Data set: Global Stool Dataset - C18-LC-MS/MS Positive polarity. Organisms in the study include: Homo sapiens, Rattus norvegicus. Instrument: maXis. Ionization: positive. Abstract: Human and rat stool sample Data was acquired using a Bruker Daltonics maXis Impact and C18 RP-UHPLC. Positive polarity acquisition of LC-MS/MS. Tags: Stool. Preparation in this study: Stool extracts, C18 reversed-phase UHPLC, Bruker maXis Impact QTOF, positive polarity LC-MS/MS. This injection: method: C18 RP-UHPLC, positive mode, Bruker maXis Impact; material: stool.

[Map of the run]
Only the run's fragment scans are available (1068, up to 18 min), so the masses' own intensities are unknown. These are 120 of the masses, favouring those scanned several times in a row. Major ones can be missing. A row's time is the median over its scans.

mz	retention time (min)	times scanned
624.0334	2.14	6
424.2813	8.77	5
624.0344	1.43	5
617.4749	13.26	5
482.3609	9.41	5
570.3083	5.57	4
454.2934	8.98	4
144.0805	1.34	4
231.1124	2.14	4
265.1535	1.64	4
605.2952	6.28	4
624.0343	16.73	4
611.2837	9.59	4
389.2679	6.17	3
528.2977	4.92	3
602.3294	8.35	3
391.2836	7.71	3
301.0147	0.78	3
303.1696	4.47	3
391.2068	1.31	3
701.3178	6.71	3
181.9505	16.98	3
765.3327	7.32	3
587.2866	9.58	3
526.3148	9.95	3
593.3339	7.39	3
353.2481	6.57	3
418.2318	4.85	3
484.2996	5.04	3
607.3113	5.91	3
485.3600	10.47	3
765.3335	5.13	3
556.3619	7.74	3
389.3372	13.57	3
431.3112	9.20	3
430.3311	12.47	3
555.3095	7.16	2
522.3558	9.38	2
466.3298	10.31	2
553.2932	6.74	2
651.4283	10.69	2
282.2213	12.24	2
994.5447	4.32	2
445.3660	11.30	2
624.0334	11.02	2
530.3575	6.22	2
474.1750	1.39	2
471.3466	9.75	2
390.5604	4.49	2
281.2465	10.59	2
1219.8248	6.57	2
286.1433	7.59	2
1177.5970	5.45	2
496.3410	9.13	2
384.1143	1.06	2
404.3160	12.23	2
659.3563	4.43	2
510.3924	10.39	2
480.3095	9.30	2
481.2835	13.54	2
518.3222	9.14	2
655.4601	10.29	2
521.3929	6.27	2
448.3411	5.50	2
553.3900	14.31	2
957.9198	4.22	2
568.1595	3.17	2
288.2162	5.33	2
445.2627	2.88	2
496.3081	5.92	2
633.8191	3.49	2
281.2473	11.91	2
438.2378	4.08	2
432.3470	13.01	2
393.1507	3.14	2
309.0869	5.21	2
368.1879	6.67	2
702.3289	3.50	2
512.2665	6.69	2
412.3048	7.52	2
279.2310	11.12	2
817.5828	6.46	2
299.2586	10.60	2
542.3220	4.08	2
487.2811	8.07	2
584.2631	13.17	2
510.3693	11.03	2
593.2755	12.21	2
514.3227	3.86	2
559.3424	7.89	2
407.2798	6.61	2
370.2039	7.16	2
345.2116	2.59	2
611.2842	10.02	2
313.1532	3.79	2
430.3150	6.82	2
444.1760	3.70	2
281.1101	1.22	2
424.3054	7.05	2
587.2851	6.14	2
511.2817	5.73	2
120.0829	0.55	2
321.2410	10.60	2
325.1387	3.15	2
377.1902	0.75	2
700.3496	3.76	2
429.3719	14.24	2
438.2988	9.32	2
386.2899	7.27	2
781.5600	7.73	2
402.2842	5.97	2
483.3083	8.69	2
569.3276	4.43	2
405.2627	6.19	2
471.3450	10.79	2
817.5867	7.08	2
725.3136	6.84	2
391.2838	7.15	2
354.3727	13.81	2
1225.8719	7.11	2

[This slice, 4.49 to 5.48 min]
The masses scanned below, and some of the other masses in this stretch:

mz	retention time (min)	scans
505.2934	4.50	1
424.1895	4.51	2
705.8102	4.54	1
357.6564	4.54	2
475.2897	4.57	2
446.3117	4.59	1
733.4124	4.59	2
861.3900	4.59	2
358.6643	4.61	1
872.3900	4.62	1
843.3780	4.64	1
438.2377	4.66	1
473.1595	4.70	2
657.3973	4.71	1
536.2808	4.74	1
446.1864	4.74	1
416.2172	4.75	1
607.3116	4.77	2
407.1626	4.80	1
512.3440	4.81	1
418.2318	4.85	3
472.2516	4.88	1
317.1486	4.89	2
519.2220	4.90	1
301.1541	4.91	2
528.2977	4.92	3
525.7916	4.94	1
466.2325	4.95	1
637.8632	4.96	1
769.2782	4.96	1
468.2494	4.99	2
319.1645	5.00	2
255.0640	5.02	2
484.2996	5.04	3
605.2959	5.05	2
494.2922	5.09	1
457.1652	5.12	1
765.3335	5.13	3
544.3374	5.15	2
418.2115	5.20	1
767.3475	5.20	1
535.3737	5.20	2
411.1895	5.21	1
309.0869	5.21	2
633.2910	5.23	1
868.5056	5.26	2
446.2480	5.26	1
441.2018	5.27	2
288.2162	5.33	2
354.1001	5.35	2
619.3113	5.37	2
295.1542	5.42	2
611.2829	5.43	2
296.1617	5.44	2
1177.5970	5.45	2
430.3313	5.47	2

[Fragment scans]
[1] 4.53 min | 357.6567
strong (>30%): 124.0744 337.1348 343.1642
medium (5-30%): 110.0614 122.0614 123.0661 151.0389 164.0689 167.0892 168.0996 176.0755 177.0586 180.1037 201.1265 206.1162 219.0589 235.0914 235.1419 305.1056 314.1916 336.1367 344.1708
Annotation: Unassigned.

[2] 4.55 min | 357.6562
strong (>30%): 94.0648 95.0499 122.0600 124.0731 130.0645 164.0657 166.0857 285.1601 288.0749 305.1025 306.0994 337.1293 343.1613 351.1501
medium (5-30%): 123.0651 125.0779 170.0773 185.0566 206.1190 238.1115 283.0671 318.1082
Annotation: Small ions: 130.0645 C9H8N+, 95.0499 C6H7O+, 94.0648 C6H8N+. Often a marker: 130.0645 (indole methylene); isomers are possible.

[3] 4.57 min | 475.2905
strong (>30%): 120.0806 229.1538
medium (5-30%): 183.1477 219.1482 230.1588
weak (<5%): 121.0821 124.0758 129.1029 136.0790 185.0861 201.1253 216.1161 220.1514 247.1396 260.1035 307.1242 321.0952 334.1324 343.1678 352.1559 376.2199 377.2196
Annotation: C25H39N4O5+; most likely C25H38N4O5 as [M+H]+. No structure assigned. Estimated probability 0.94.
Structure candidates for C25H38N4O5 [M+H]+, most likely first:
CCC(C)C(NC(=O)C1CCCN1C(=O)C(Cc1ccccc1)NC(=O)C(N)C(C)C)C(=O)O (in silico), p=12%
CC(C)CC(NC(=O)C1CCCN1C(=O)C(Cc1ccccc1)NC(=O)C(N)C(C)C)C(=O)O (in silico), p=5%
something else, p=83%
Annotated peaks:
229.1538 C11H21N2O3+
219.1482 C13H19N2O+
183.1477 C10H19N2O+
129.1029 C6H13N2O+
120.0806 C8H10N+

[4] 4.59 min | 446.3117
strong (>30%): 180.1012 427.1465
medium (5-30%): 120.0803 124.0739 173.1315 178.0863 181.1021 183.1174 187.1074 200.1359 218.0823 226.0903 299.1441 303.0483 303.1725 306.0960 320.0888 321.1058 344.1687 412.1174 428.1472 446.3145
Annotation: Small ions: 120.0803 C8H10N+. Often a marker: 120.0803 (phenylalanine immonium); isomers are possible.

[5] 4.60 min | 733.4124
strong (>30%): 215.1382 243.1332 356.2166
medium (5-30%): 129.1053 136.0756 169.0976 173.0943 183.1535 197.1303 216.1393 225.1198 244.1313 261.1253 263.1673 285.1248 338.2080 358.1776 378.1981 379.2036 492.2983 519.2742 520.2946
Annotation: C36H57N6O10+; most likely C36H56N6O10 as [M+H]+. No structure assigned. Estimated probability 0.83.
Annotated peaks:
520.2946 C22H42N5O9+
519.2742 C21H39N6O9+
379.2036 C28H27O+
356.2166 C17H30N3O5+
263.1673 C19H21N+•
225.1198 C6H17N4O5+
215.1382 C10H19N2O3+
169.0976 C8H13N2O2+
136.0756 C8H10NO+

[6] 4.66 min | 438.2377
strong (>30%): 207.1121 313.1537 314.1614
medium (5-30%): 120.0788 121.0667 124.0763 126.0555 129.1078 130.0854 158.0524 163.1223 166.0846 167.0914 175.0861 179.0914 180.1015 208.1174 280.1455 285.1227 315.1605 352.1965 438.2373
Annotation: Small ions: 163.1223 C10H15N2+, 126.0555 C6H8NO2+, 124.0763 C7H10NO+.

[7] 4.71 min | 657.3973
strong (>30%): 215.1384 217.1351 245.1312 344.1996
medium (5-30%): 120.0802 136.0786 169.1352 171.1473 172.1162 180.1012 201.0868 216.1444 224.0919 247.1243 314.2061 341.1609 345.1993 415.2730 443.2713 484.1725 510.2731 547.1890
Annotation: Best ion formula, uncertain: C34H53N6O7+. Estimated probability 0.53.
Annotated peaks:
443.2713 C22H39N2O7+
415.2730 C28H35N2O+
344.1996 C24H26NO+
314.2061 C15H28N3O4+
245.1312 C19H17+
215.1384 C10H19N2O3+
180.1012 C10H14NO2+
120.0802 C8H10N+

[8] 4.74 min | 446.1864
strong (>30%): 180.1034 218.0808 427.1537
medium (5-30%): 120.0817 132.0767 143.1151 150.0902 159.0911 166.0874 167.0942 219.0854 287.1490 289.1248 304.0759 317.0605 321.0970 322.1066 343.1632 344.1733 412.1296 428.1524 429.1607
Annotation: Neutral losses: NH3 to 429.1607. Small ions: 159.0911 C10H11N2+. Often a marker: 159.0911 (tryptophan immonium); isomers are possible.

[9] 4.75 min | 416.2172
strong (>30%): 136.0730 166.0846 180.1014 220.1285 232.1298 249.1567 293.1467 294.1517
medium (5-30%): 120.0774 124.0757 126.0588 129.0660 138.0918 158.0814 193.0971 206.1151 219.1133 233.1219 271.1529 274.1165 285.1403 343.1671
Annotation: Small ions: 158.0814 C7H12NO3+, 138.0918 C8H12NO+.

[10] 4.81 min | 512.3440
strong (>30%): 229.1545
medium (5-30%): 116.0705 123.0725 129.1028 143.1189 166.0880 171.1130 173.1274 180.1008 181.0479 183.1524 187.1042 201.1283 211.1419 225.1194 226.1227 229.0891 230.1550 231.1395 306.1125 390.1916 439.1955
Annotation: Small ions: 129.1028 C6H13N2O+, 116.0705 C5H10NO2+.

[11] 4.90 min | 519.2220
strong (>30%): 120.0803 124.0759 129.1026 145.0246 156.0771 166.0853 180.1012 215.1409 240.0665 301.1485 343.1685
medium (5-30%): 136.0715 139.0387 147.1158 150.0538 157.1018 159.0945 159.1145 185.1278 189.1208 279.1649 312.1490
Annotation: Small ions: 157.1018 C12H13+, 147.1158 C11H15+, 129.1026 C6H13N2O+, 124.0759 C7H10NO+, 120.0803 C8H10N+. Often a marker: 120.0803 (phenylalanine immonium); isomers are possible.

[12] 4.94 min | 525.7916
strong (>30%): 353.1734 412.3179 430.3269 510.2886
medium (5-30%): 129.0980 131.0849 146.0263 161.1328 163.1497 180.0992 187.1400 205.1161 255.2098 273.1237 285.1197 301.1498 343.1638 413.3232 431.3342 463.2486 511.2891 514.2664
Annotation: Small ions: 161.1328 C12H17+, 131.0849 C10H11+.

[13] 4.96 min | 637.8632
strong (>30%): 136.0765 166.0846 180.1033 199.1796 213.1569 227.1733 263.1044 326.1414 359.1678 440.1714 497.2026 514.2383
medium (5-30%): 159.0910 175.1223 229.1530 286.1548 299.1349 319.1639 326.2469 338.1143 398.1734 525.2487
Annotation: Small ions: 159.0910 C10H11N2+, 136.0765 C8H10NO+. Often a marker: 159.0910 (tryptophan immonium), 136.0765 (tyrosine immonium); isomers are possible.

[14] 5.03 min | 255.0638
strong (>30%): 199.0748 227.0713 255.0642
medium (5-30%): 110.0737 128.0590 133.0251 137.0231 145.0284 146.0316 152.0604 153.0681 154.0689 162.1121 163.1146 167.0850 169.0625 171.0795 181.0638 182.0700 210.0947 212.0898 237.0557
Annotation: Ion formula C15H11O4+; adduct and structure open. Estimated probability 0.99.
Structure candidates for C15H10O4 [M+H]+, most likely first:
Hispidol, O=C1C(=Cc2ccc(O)cc2)Oc2cc(O)ccc21, p=10%
something else, p=90%
Annotated peaks:
255.0642 C15H11O4+ precursor
237.0557 C15H9O3+ (loss of H2O)
227.0713 C14H11O3+ (loss of CO)
199.0748 C13H11O2+ (loss of C2O2)
181.0638 C13H9O+ (loss of C2H2O3)
171.0795 C12H11O+ (loss of C3O3)
167.0850 C13H11+ (loss of C2O4)
145.0284 C9H5O2+ (loss of C6H6O2)
137.0231 C7H5O3+ (loss of C8H6O)

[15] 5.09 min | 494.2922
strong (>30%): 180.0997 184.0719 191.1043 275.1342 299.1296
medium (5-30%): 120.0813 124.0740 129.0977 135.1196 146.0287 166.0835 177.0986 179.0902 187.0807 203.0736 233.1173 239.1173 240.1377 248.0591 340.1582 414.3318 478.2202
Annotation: Small ions: 120.0813 C8H10N+. Often a marker: 120.0813 (phenylalanine immonium); isomers are possible.

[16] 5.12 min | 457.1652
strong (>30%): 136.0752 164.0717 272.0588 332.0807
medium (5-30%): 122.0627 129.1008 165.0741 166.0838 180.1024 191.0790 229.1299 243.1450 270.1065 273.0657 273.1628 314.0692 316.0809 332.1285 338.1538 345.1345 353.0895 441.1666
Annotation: No confident match or formula.

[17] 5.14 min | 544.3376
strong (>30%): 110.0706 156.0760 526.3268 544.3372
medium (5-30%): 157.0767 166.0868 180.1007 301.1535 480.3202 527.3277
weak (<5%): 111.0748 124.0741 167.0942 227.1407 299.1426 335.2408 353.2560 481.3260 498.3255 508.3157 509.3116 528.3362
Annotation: C30H46N3O6+; most likely C30H45N3O6 as [M+H]+. No structure assigned. Estimated probability 0.89. Class: Steroids and steroid derivatives.
Structure candidates for C30H45N3O6 [M+H]+, most likely first:
CC(CCC(=O)NC(Cc1cnc[nH]1)C(=O)O)C1CCC2C3C(O)C(=O)C4CC(O)CCC4(C)C3CCC12C (in silico), p=11%
CC(CCC(=O)NC(Cc1cnc[nH]1)C(=O)O)C1CCC2C3C(=O)CC4CC(O)CCC4(C)C3CC(O)C12C (in silico), p=3%
something else, p=86%
Annotated peaks:
544.3372 C30H46N3O6+ precursor
526.3268 C30H44N3O5+ (loss of H2O)
508.3157 C30H42N3O4+ (loss of 2 H2O)
480.3202 C29H42N3O3+ (loss of CH2O2 + H2O)
301.1535 C17H21N2O3+
180.1007 C10H14NO2+
166.0868 C9H12NO2+
156.0760 C6H10N3O2+
110.0706 C5H8N3+

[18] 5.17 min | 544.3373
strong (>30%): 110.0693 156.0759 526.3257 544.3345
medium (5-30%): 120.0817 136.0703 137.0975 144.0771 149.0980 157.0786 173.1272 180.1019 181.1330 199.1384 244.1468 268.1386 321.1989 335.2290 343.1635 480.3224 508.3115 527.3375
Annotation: C30H46N3O6+; most likely C30H45N3O6 as [M+H]+. No structure assigned. Estimated probability 0.88.
Structure candidates for C30H45N3O6 [M+H]+, most likely first:
CC(CCC(=O)NC(Cc1cnc[nH]1)C(=O)O)C1CCC2C3C(=O)C(O)C4CC(O)CCC4(C)C3CCC12C (in silico), p=10%
CC(CCC(=O)NC(Cc1cnc[nH]1)C(=O)O)C1CCC2C3C(O)CC4CC(=O)CCC4(C)C3CC(O)C12C (in silico), p=4%
something else, p=86%
Annotated peaks:
544.3345 C30H46N3O6+ precursor
526.3257 C30H44N3O5+ (loss of H2O)
480.3224 C29H42N3O3+ (loss of CH2O2 + H2O)
343.1635 C19H23N2O4+
181.1330 C10H17N2O+
180.1019 C10H14NO2+
173.1272 C8H17N2O2+
156.0759 C6H10N3O2+
144.0771 C5H10N3O2+
136.0703 C3H10N3O3+

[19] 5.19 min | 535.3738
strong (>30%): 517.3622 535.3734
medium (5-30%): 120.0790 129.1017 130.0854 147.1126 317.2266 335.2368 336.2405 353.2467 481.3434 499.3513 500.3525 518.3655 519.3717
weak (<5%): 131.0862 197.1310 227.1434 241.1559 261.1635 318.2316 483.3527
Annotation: C30H51N2O6+; most likely C30H50N2O6 as [M+H]+. No structure assigned. Estimated probability 0.92. Class: Steroids and steroid derivatives.
Structure candidates for C30H50N2O6 [M+H]+, most likely first:
CC(CCC(=O)NC(CCCCN)C(=O)O)C1CCC2C3C(=O)CC4CC(O)CCC4(C)C3CC(O)C12C (in silico), p=18%
something else, p=82%
Annotated peaks:
535.3734 C30H51N2O6+ precursor
517.3622 C30H49N2O5+ (loss of H2O)
499.3513 C30H47N2O4+ (loss of 2 H2O)
481.3434 C30H45N2O3+ (loss of 3 H2O)
261.1635 C20H21+
227.1434 C16H19O+
197.1310 C15H17+
147.1126 C6H15N2O2+
130.0854 C6H12NO2+
129.1017 C6H13N2O+

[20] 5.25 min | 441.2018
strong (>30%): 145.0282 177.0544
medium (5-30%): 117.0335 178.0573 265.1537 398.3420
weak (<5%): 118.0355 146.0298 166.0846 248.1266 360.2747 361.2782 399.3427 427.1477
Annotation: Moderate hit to Diferuloyl putrescine, COc1cc(C=CC(=O)NCCCCNC(=O)C=Cc2ccc(O)c(OC)c2)ccc1O; C24H28N2O6 as [M+H]+. The formula is firmer than the structure. Compound class: Phenols.
Annotated peaks:
265.1537 C14H21N2O3+ (loss of C10H8O3)
248.1266 C14H18NO3+ (loss of C10H11NO3)
177.0544 C10H9O3+
145.0282 C9H5O2+
117.0335 C8H5O+

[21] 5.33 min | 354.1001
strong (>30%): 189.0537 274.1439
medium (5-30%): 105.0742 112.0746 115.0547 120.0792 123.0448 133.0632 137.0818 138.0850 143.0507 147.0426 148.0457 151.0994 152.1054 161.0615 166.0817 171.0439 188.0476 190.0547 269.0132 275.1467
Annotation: C16H20NO6S+; most likely C16H19NO6S as [M+H]+. No structure assigned. Estimated probability 0.96.
Structure candidates for C16H19NO6S [M+H]+, most likely first:
O=C(C=CC=Cc1ccc(O)c(OS(=O)(=O)O)c1)N1CCCCC1 (in silico), p=8%
O=C(C=CC=Cc1ccc(OS(=O)(=O)O)c(O)c1)N1CCCCC1 (in silico), p=7%
something else, p=85%
Annotated peaks:
274.1439 C16H20NO3+ (loss of SO3)
189.0537 C11H9O3+ (loss of C5H11NO3S)
171.0439 C11H7O2+ (loss of C5H13NO4S)
151.0994 C9H13NO+•
147.0426 C9H7O2+
123.0448 C7H7O2+
115.0547 C9H7+
112.0746 C6H10NO+

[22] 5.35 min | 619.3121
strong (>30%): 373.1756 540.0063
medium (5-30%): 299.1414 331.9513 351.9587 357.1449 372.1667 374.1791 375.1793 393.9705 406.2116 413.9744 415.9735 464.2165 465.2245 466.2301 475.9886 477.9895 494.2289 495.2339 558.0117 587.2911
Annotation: C34H43N4O7+; most likely C34H42N4O7 as [M+H]+. No structure assigned. Estimated probability 0.92. Class: Tetrapyrroles and derivatives.
Annotated peaks:
495.2339 C29H35O7+ (loss of C5H8N4)
465.2245 C28H33O6+ (loss of C6H10N4O)
464.2165 C26H30N3O5+ (loss of C8H13NO2)
406.2116 C24H28N3O3+
373.1756 C20H25N2O5+
357.1449 C19H21N2O5+
299.1414 C22H19O+

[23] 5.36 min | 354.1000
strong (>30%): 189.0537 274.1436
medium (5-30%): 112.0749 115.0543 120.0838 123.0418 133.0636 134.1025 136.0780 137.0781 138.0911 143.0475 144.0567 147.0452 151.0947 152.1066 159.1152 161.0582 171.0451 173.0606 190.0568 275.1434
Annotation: C16H20NO6S+; most likely C16H19NO6S as [M+H]+. No structure assigned. Estimated probability 0.95.
Structure candidates for C16H19NO6S [M+H]+, most likely first:
O=C(C=CC=Cc1ccc(O)c(OS(=O)(=O)O)c1)N1CCCCC1 (in silico), p=8%
O=C(C=CC=Cc1ccc(OS(=O)(=O)O)c(O)c1)N1CCCCC1 (in silico), p=7%
something else, p=85%
Annotated peaks:
274.1436 C16H20NO3+ (loss of SO3)
189.0537 C11H9O3+ (loss of C5H11NO3S)
152.1066 C9H14NO+
138.0911 C8H12NO+
136.0780 C5H14NOS+
133.0636 C9H9O+
120.0838 C5H14NS+
115.0543 C9H7+
112.0749 C6H10NO+

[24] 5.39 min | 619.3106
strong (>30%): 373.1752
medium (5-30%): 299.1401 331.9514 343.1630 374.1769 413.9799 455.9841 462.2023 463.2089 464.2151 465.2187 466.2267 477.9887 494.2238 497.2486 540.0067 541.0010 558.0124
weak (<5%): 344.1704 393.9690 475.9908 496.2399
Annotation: C34H43N4O7+; most likely C34H42N4O7 as [M+H]+. No structure assigned. Estimated probability 0.91. Class: Tetrapyrroles and derivatives.
Annotated peaks:
496.2399 C27H34N3O6+ (loss of C7H9NO)
494.2238 C27H32N3O6+ (loss of C7H11NO)
464.2151 C26H30N3O5+ (loss of C8H13NO2)
463.2089 C28H31O6+ (loss of C6H12N4O)
373.1752 C20H25N2O5+
344.1704 C16H26NO7+
343.1630 C19H23N2O4+
299.1401 C17H19N2O3+

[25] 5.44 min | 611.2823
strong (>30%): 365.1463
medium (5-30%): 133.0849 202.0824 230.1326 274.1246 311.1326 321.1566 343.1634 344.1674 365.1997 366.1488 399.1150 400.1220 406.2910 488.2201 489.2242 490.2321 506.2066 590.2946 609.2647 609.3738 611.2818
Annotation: [M+Na]+ of C33H40N4O6; best candidate, uncertain: C=CC1=C(C)C(CC2=NC(=Cc3[nH]c(CC4NC(=O)C(C)=C4CC)c(C)c3CCC(=O)O)C(CCC(=O)O)=C2C)NC1=O. Estimated probability 0.52. Class: Tetrapyrroles and derivatives. This ion alone may not settle the call.
Annotated peaks:
611.2818 C33H40N4NaO6+ precursor
274.1246 C10H21NNaO6+

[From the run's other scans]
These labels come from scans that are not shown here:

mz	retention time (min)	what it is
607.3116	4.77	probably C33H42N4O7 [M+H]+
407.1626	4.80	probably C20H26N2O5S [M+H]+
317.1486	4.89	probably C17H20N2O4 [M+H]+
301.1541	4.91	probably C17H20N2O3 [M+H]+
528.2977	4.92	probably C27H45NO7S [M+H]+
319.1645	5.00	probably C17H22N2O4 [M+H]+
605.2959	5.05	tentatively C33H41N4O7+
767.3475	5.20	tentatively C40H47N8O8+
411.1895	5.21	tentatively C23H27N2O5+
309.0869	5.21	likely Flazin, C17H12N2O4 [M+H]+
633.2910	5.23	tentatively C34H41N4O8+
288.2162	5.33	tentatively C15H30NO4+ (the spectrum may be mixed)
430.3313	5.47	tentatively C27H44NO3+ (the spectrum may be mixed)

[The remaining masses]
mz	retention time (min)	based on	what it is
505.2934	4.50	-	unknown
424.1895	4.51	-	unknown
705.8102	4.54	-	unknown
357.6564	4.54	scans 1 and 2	unknown
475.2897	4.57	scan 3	probably C25H38N4O5 [M+H]+
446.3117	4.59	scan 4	unknown
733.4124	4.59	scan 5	probably C36H56N6O10 [M+H]+
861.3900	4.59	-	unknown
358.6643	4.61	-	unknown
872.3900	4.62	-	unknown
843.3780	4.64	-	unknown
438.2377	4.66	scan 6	unknown
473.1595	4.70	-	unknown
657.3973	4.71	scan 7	tentatively C34H53N6O7+
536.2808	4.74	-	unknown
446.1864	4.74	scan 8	unknown
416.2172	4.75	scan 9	unknown
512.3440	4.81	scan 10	unknown
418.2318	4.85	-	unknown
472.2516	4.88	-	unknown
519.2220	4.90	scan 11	unknown
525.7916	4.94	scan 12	unknown
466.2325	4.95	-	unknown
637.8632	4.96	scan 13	unknown
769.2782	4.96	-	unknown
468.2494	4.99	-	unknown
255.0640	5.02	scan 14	C15H11O4+
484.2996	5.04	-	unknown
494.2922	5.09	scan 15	unknown
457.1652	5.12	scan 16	unknown
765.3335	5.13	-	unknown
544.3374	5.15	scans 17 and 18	probably C30H45N3O6 [M+H]+
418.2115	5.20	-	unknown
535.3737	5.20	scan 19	probably C30H50N2O6 [M+H]+
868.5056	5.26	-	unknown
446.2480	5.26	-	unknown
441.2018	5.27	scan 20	tentatively Diferuloyl putrescine or an isomer, C24H28N2O6 [M+H]+
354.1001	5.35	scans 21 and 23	probably C16H19NO6S [M+H]+
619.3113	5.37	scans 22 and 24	probably C34H42N4O7 [M+H]+
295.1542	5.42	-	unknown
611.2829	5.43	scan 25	tentatively C=CC1=C(C)C(CC2=NC(=Cc3[nH]c(CC4NC(=O)C(C)=C4CC)c(C)c3CCC(=O)O)C(CCC(=O)O)=C2C)NC1=O, C33H40N4O6 [M+Na]+
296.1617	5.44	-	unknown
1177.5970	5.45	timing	probably [2M+H]+ of the molecule that gives 611.2829 (C33H40N4O6)

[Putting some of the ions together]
- At 5.43 min, 2 masses probably come from one molecule, tentatively C=CC1=C(C)C(CC2=NC(=Cc3[nH]c(CC4NC(=O)C(C)=C4CC)c(C)c3CCC(=O)O)C(CCC(=O)O)=C2C)NC1=O (C33H40N4O6): 611.2829 [M+Na]+ and 1177.5970 [2M+H]+.